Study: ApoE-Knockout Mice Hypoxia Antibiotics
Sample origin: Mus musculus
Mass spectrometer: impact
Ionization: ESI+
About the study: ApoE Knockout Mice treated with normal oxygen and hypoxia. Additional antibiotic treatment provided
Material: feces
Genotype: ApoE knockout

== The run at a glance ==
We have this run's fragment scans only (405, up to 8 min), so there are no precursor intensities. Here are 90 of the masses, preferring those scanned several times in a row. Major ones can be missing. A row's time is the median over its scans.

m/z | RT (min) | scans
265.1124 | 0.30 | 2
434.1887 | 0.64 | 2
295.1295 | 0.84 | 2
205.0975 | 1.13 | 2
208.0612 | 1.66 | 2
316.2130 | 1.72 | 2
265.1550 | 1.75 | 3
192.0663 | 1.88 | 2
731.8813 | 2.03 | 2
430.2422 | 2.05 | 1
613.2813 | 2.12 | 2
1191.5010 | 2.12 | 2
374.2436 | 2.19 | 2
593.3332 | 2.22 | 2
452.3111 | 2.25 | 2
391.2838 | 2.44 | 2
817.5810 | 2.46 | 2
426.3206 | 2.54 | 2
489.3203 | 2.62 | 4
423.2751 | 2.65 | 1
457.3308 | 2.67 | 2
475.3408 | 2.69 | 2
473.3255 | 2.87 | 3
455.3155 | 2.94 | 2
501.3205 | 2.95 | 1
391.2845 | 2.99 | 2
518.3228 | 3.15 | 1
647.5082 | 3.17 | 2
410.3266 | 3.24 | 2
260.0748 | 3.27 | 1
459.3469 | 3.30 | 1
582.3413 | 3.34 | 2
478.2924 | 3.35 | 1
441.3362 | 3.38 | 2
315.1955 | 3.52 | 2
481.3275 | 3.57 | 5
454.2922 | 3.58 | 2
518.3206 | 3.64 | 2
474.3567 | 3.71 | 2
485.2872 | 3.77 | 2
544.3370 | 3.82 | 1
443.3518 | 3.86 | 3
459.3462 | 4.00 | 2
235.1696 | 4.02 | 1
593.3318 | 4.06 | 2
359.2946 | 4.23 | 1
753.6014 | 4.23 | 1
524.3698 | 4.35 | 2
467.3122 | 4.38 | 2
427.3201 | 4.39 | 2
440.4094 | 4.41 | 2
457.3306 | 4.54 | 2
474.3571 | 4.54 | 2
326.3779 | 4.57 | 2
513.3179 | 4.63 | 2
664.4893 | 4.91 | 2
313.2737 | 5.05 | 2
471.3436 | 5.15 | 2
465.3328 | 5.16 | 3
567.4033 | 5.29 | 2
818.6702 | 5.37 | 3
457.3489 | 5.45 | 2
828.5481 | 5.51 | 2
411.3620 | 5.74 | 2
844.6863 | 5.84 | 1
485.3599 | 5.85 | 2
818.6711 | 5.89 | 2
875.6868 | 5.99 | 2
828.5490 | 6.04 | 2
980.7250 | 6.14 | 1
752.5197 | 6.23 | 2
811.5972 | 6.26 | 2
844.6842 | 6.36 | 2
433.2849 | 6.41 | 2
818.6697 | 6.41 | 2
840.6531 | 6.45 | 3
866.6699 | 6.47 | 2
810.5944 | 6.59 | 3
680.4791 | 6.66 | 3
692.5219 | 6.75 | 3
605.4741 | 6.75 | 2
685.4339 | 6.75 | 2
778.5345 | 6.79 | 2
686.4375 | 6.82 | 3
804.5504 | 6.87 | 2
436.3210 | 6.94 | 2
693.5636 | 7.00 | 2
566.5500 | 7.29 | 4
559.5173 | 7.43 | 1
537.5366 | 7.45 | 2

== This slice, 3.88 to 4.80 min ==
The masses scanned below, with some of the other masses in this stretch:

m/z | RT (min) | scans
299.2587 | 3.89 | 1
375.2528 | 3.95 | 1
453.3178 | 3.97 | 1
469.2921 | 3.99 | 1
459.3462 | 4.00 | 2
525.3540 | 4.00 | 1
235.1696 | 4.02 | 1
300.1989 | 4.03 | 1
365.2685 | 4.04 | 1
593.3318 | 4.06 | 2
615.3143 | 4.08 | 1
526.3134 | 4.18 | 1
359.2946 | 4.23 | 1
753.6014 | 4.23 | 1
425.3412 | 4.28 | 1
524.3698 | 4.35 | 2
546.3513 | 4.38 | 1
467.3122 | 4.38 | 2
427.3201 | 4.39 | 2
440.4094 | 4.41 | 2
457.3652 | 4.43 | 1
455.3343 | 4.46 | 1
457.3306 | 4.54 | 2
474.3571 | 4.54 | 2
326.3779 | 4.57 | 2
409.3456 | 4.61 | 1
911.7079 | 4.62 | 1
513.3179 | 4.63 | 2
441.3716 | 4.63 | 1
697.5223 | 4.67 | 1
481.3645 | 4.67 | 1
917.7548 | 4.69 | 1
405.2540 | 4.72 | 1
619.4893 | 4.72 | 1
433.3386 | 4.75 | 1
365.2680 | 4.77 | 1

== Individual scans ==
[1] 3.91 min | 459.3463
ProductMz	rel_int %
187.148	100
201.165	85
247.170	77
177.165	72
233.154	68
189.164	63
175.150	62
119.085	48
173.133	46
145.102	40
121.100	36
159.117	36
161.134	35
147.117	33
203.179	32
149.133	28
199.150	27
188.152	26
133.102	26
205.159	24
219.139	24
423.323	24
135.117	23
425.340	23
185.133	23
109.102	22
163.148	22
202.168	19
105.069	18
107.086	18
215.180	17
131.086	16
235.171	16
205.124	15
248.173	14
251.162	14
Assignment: C29H47O4+; most likely C29H46O4 as [M+H]+. No structure assigned. Class: Prenol lipids.
Peaks:
423.323 = C29H43O2+ loss of 2 H2O
247.170 = C16H23O2+
235.171 = C15H23O2+
233.154 = C15H21O2+
219.139 = C14H19O2+
215.180 = C16H23+
205.159 = C14H21O+
205.124 = C13H17O2+
203.179 = C15H23+
201.165 = C15H21+
199.150 = C15H19+
189.164 = C14H21+
187.148 = C14H19+
185.133 = C14H17+
177.165 = C13H21+
175.150 = C13H19+
173.133 = C13H17+
163.148 = C12H19+
161.134 = C12H17+
159.117 = C12H15+
149.133 = C11H17+
147.117 = C11H15+
145.102 = C11H13+
135.117 = C10H15+
133.102 = C10H13+
131.086 = C10H11+
121.100 = C9H13+
119.085 = C9H11+
109.102 = C8H13+
107.086 = C8H11+
105.069 = C8H9+

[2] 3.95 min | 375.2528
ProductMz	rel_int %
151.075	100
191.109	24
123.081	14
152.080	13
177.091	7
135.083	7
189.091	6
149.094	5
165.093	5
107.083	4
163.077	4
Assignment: Tentatively CC(=CCCC1(C)CCc2cc(O)c(C)c(C)c2O1)CCCC(C)C(=O)O (C23H34O4, [M+H]+).
Peaks:
189.091 = C12H13O2+ loss of C11H22O2
177.091 = C11H13O2+ loss of C12H22O2
165.093 = C10H13O2+
163.077 = C10H11O2+
151.075 = C9H11O2+
123.081 = C8H11O+
Candidates for C23H34O4 [M+H]+, with the chance of each:
CC(=CCCC1(C)CCc2cc(O)c(C)c(C)c2O1)CCCC(C)C(=O)O 0.56
none of these 0.44

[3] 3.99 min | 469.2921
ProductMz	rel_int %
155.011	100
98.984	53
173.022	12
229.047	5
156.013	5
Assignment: Tentatively the lipid LPG O-16:1 (C22H45O8P, [M+H]+).
Peaks:
229.047 = C6H14O7P+
173.022 = C3H10O6P+
155.011 = C3H8O5P+
98.984 = H4O4P+

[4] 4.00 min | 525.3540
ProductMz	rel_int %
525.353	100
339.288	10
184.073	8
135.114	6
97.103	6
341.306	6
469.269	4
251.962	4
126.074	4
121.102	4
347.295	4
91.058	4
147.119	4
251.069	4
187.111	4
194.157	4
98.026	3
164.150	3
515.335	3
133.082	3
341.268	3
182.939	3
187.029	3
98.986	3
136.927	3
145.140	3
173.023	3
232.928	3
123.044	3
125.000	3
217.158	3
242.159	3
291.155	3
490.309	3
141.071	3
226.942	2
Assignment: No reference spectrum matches. Formula: undetermined. Low-mass fragments fit 141.071 C11H9+, 121.102 C9H13+.

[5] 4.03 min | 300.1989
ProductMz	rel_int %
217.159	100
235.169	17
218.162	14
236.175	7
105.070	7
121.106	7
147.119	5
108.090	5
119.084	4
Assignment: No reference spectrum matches. Formula candidates: C16H30NO2S+, score 0.22.

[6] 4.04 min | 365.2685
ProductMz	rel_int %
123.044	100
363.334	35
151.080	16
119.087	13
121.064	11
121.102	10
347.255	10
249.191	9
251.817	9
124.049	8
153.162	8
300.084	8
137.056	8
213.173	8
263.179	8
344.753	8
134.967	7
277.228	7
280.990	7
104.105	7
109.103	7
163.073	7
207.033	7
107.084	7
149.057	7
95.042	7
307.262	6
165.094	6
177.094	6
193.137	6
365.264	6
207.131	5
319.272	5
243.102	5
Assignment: C22H37O4+; most likely C22H36O4 as [M+H]+. No structure assigned.
Peaks:
307.262 = C20H35O2+ loss of C2H2O2
263.179 = C20H23+
123.044 = C7H7O2+
121.102 = C9H13+
121.064 = C8H9O+

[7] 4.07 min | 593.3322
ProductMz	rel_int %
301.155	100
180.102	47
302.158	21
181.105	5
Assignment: Composition C33H45N4O6+; not identified further. Class: Tetrapyrroles and derivatives.
Peaks:
301.155 = C17H21N2O3+
180.102 = C10H14NO2+

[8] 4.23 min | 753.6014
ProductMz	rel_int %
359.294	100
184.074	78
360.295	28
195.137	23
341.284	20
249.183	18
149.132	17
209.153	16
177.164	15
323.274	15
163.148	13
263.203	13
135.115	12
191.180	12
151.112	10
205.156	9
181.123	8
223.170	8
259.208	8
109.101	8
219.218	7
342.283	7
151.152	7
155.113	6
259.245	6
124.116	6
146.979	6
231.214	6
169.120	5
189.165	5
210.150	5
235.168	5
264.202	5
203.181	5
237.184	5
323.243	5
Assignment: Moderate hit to Lithocholic acid, CC(CCC(=O)O)C1CCC2C3CCC4CC(O)CCC4(C)C3CCC12C; C24H40O3 as [2M+H]+. The formula is firmer than the structure. Class: Lipids and lipid-like molecules / Steroids and steroid derivatives.
Peaks:
359.294 = C24H39O2+
341.284 = C24H37O+
323.274 = C24H35+
263.203 = C17H27O2+
259.208 = C18H27O+
237.184 = C15H25O2+
223.170 = C14H23O2+
209.153 = C13H21O2+
203.181 = C15H23+
195.137 = C12H19O2+
191.180 = C14H23+
189.165 = C14H21+
181.123 = C11H17O2+
177.164 = C13H21+
163.148 = C12H19+
151.112 = C10H15O+
149.132 = C11H17+
109.101 = C8H13+

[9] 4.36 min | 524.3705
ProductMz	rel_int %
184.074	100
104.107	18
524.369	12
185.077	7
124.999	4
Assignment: LPC 18:0, C26H54NO7P, [M+H]+; lysophosphatidylcholine by its class-specific fragments.
Peaks:
524.369 = C26H55NO7P+ (precursor)
184.074 = C5H15NO4P+
124.999 = C2H6O4P+
104.107 = C5H14NO+

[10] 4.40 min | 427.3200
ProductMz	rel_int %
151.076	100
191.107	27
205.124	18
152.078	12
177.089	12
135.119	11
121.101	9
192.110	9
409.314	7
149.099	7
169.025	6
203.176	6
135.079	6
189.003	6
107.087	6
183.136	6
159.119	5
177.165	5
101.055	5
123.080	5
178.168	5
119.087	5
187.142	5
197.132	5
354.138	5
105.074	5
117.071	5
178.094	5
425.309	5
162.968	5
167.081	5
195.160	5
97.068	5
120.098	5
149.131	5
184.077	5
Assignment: Composition C28H43O3+; not identified further.
Peaks:
205.124 = C13H17O2+
197.132 = C15H17+
191.107 = C12H15O2+
177.165 = C13H21+
151.076 = C9H11O2+
123.080 = C8H11O+
121.101 = C9H13+
117.071 = C9H9+
107.087 = C8H11+

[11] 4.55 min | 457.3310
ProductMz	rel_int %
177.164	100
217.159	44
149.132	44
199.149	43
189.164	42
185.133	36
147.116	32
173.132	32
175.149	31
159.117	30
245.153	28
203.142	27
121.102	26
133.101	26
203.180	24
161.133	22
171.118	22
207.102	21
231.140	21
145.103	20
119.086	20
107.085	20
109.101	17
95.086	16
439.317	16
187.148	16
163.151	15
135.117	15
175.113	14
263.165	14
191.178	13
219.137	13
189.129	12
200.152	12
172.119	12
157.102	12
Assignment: C29H45O4+; most likely C29H44O4 as [M+H]+. No structure assigned.
Peaks:
263.165 = C16H23O3+ loss of C13H22O
245.153 = C16H21O2+
231.140 = C15H19O2+
219.137 = C14H19O2+
217.159 = C15H21O+
207.102 = C12H15O3+
203.180 = C15H23+
203.142 = C14H19O+
199.149 = C15H19+
189.164 = C14H21+
189.129 = C13H17O+
187.148 = C14H19+
185.133 = C14H17+
177.164 = C13H21+
175.149 = C13H19+
175.113 = C12H15O+
173.132 = C13H17+
171.118 = C13H15+
161.133 = C12H17+
159.117 = C12H15+
157.102 = C12H13+
149.132 = C11H17+
147.116 = C11H15+
135.117 = C10H15+
133.101 = C10H13+
121.102 = C9H13+
119.086 = C9H11+
109.101 = C8H13+
107.085 = C8H11+
95.086 = C7H11+

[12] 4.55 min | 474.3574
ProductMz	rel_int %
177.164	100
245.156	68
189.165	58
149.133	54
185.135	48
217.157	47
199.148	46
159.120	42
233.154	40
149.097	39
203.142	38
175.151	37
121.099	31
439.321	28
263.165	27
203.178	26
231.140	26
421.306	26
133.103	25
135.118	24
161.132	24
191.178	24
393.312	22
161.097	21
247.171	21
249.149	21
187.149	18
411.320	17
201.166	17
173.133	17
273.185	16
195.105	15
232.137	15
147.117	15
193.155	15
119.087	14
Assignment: Elutes with scan 11, and the two masses fit one molecule, C29H44O4, as [M+H]+ there and [M+NH4]+ here. The ion is then C29H48NO4+.
Peaks:
439.321 = C29H43O3+ loss of H2O + NH3
273.185 = C18H25O2+
263.165 = C16H23O3+
249.149 = C15H21O3+
247.171 = C16H23O2+
245.156 = C16H21O2+
233.154 = C15H21O2+
203.178 = C15H23+
203.142 = C14H19O+
199.148 = C15H19+
195.105 = C14H13N+•
191.178 = C14H23+
189.165 = C14H21+
187.149 = C14H19+
177.164 = C13H21+
173.133 = C13H17+
161.132 = C12H17+
161.097 = C11H13O+
149.133 = C11H17+
149.097 = C10H13O+
147.117 = C11H15+
135.118 = C10H15+
119.087 = C9H11+
Candidates for C29H44O4 [M+NH4]+, with the chance of each:
CC(C)=CCCC1=C2C(CC3(C)C2CC(O)C2C4(C)CCC(O)C(C)C4CCC23C)OC1=O 0.31
CC12CCC(C(=O)O)CC1C1=CC(=O)C3C4(C)CCC(O)C(C)(C)C4CCC3(C)C1(C)CC2 0.17
30-Norhederagenin, C=C1CCC2(C(=O)O)CCC3(C)C(=CCC4C5(C)CCC(O)C(C)(CO)C5CCC43C)C2C1 0.06
none of these 0.46

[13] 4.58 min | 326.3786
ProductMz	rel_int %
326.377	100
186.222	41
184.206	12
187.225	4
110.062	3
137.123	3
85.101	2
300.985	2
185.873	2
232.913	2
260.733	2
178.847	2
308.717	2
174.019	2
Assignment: [M]+ of C22H48N: Didecyl-dimethylammonium, CCCCCCCCCC[N+](C)(C)CCCCCCCCCC, or an isomer much like it. Class: Organonitrogen compounds.
Peaks:
326.377 = C22H48N+ (precursor)
186.222 = C12H28N+ loss of C10H20
184.206 = C12H26N+ loss of C10H22
85.101 = C6H13+
Candidates for C22H48N [M]+, with the chance of each:
Didecyl-dimethylammonium, CCCCCCCCCC[N+](C)(C)CCCCCCCCCC 0.35
none of these 0.65

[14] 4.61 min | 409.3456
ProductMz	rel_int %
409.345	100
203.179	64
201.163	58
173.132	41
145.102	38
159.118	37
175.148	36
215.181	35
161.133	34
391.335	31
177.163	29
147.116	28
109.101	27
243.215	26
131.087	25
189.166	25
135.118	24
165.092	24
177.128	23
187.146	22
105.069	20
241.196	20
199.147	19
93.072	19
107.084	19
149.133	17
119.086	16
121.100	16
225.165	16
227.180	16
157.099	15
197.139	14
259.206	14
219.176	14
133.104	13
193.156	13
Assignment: Composition C29H45O+; not identified further.
Peaks:
409.345 = C29H45O+ (precursor)
391.335 = C29H43+ loss of H2O
259.206 = C18H27O+ loss of C11H18
241.196 = C18H25+ loss of C11H20O
227.180 = C17H23+ loss of C12H22O
225.165 = C17H21+ loss of C12H24O
219.176 = C15H23O+ loss of C14H22
215.181 = C16H23+ loss of C13H22O
203.179 = C15H23+
201.163 = C15H21+
177.163 = C13H21+
177.128 = C12H17O+
175.148 = C13H19+
173.132 = C13H17+
161.133 = C12H17+
159.118 = C12H15+
149.133 = C11H17+
147.116 = C11H15+
145.102 = C11H13+
131.087 = C10H11+
119.086 = C9H11+
109.101 = C8H13+
105.069 = C8H9+

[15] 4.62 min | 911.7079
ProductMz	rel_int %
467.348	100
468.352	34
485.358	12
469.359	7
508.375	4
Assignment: Composition C58H96NaO6+; not identified further. This ion alone may not settle the call.
Peaks:
485.358 = C29H50NaO4+
467.348 = C29H48NaO3+

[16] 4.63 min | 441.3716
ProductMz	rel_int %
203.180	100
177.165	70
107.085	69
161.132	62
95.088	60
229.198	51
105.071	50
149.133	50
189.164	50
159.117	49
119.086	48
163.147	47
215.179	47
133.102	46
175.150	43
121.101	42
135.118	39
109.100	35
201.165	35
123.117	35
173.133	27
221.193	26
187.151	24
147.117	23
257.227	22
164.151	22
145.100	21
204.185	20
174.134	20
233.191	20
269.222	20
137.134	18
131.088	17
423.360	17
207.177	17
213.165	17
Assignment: Composition C30H49O2+; not identified further. Class: Prenol lipids.
Peaks:
423.360 = C30H47O+ loss of H2O
257.227 = C19H29+ loss of C11H20O2
233.191 = C16H25O+
215.179 = C16H23+
213.165 = C16H21+
203.180 = C15H23+
201.165 = C15H21+
189.164 = C14H21+
177.165 = C13H21+
175.150 = C13H19+
173.133 = C13H17+
163.147 = C12H19+
161.132 = C12H17+
159.117 = C12H15+
149.133 = C11H17+
147.117 = C11H15+
133.102 = C10H13+
123.117 = C9H15+
121.101 = C9H13+
119.086 = C9H11+
109.100 = C8H13+
107.085 = C8H11+
105.071 = C8H9+

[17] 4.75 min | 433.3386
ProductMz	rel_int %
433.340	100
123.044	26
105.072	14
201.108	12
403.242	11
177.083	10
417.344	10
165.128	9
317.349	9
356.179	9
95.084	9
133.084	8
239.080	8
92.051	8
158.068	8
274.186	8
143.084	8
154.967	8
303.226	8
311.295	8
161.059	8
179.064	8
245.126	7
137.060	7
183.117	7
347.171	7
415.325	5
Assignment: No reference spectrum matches. Formula: undetermined. Low-mass fragments fit 165.128 C11H17O+, 92.051 C6H6N+.

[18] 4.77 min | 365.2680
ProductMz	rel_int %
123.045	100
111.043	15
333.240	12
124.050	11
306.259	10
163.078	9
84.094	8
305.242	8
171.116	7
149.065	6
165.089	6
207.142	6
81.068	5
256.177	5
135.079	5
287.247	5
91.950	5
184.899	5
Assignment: Composition C22H37O4+; not identified further. This scan alone may not settle the call.
Peaks:
123.045 = C7H7O2+
111.043 = C6H7O2+

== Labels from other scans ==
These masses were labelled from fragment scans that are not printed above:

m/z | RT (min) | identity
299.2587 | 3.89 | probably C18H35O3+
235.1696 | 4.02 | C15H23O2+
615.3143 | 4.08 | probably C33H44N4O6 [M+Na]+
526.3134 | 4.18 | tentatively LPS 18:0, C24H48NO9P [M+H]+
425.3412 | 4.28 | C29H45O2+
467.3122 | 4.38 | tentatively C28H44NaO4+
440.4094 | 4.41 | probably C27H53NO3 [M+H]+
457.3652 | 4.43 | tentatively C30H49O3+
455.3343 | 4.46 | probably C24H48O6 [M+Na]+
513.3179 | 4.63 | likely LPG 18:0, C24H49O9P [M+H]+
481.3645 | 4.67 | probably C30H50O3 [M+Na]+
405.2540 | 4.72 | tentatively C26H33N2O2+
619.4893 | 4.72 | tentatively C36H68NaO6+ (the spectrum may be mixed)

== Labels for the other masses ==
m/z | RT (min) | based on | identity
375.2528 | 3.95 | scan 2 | tentatively CC(=CCCC1(C)CCc2cc(O)c(C)c(C)c2O1)CCCC(C)C(=O)O, C23H34O4 [M+H]+
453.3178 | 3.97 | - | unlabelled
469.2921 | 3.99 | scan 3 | tentatively LPG O-16:1, C22H45O8P [M+H]+
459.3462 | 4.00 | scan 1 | probably C29H46O4 [M+H]+
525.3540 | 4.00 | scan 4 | unlabelled
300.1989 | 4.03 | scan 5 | unlabelled
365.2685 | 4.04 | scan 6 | probably C22H36O4 [M+H]+
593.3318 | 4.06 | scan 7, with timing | probably [M+H]+ of the molecule that gives 615.3143 (C33H44N4O6)
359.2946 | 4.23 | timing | probably [M+H-H2O]+ of the molecule that gives 753.6014 (tentatively Lithocholic acid or an isomer)
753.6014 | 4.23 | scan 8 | tentatively Lithocholic acid or an isomer, C24H40O3 [2M+H]+
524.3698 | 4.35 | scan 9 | LPC 18:0, C26H54NO7P [M+H]+
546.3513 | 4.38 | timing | probably [M+Na]+ of the molecule that gives 524.3698 (LPC 18:0)
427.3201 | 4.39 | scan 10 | C28H43O3+
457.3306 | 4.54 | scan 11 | probably C29H44O4 [M+H]+
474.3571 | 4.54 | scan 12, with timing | probably [M+NH4]+ of the molecule that gives 457.3306 (C29H44O4)
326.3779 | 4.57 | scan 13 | Didecyl-dimethylammonium or an isomer, C22H48N [M]+, usually a lab contaminant
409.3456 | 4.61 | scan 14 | C29H45O+
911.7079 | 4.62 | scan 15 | probably C58H96NaO6+
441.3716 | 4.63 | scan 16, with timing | probably [M+H-H2O]+ of the molecule that gives 481.3645 (C30H50O3)
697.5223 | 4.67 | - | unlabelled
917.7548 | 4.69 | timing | probably [2M+H]+ of the molecule that gives 481.3645 (C30H50O3)
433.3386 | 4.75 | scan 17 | unlabelled
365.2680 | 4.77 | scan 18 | probably C22H37O4+

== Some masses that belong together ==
- At 4.08 min, 2 masses probably come from one molecule, C33H44N4O6: 615.3143 [M+Na]+ and 593.3318 [M+H]+.
- At 4.23 min, 2 masses probably come from one molecule, tentatively Lithocholic acid or an isomer (C24H40O3): 753.6014 [2M+H]+ and 359.2946 [M+H-H2O]+.
- At 4.35 min, 2 masses probably come from one molecule, LPC 18:0 (C26H54NO7P): 524.3698 [M+H]+ and 546.3513 [M+Na]+.
- At 4.54 min, 2 masses probably come from one molecule, C29H44O4: 457.3306 [M+H]+ and 474.3571 [M+NH4]+.
- At 4.67 min, 3 masses probably come from one molecule, C30H50O3: 481.3645 [M+Na]+, 441.3716 [M+H-H2O]+ and 917.7548 [2M+H]+.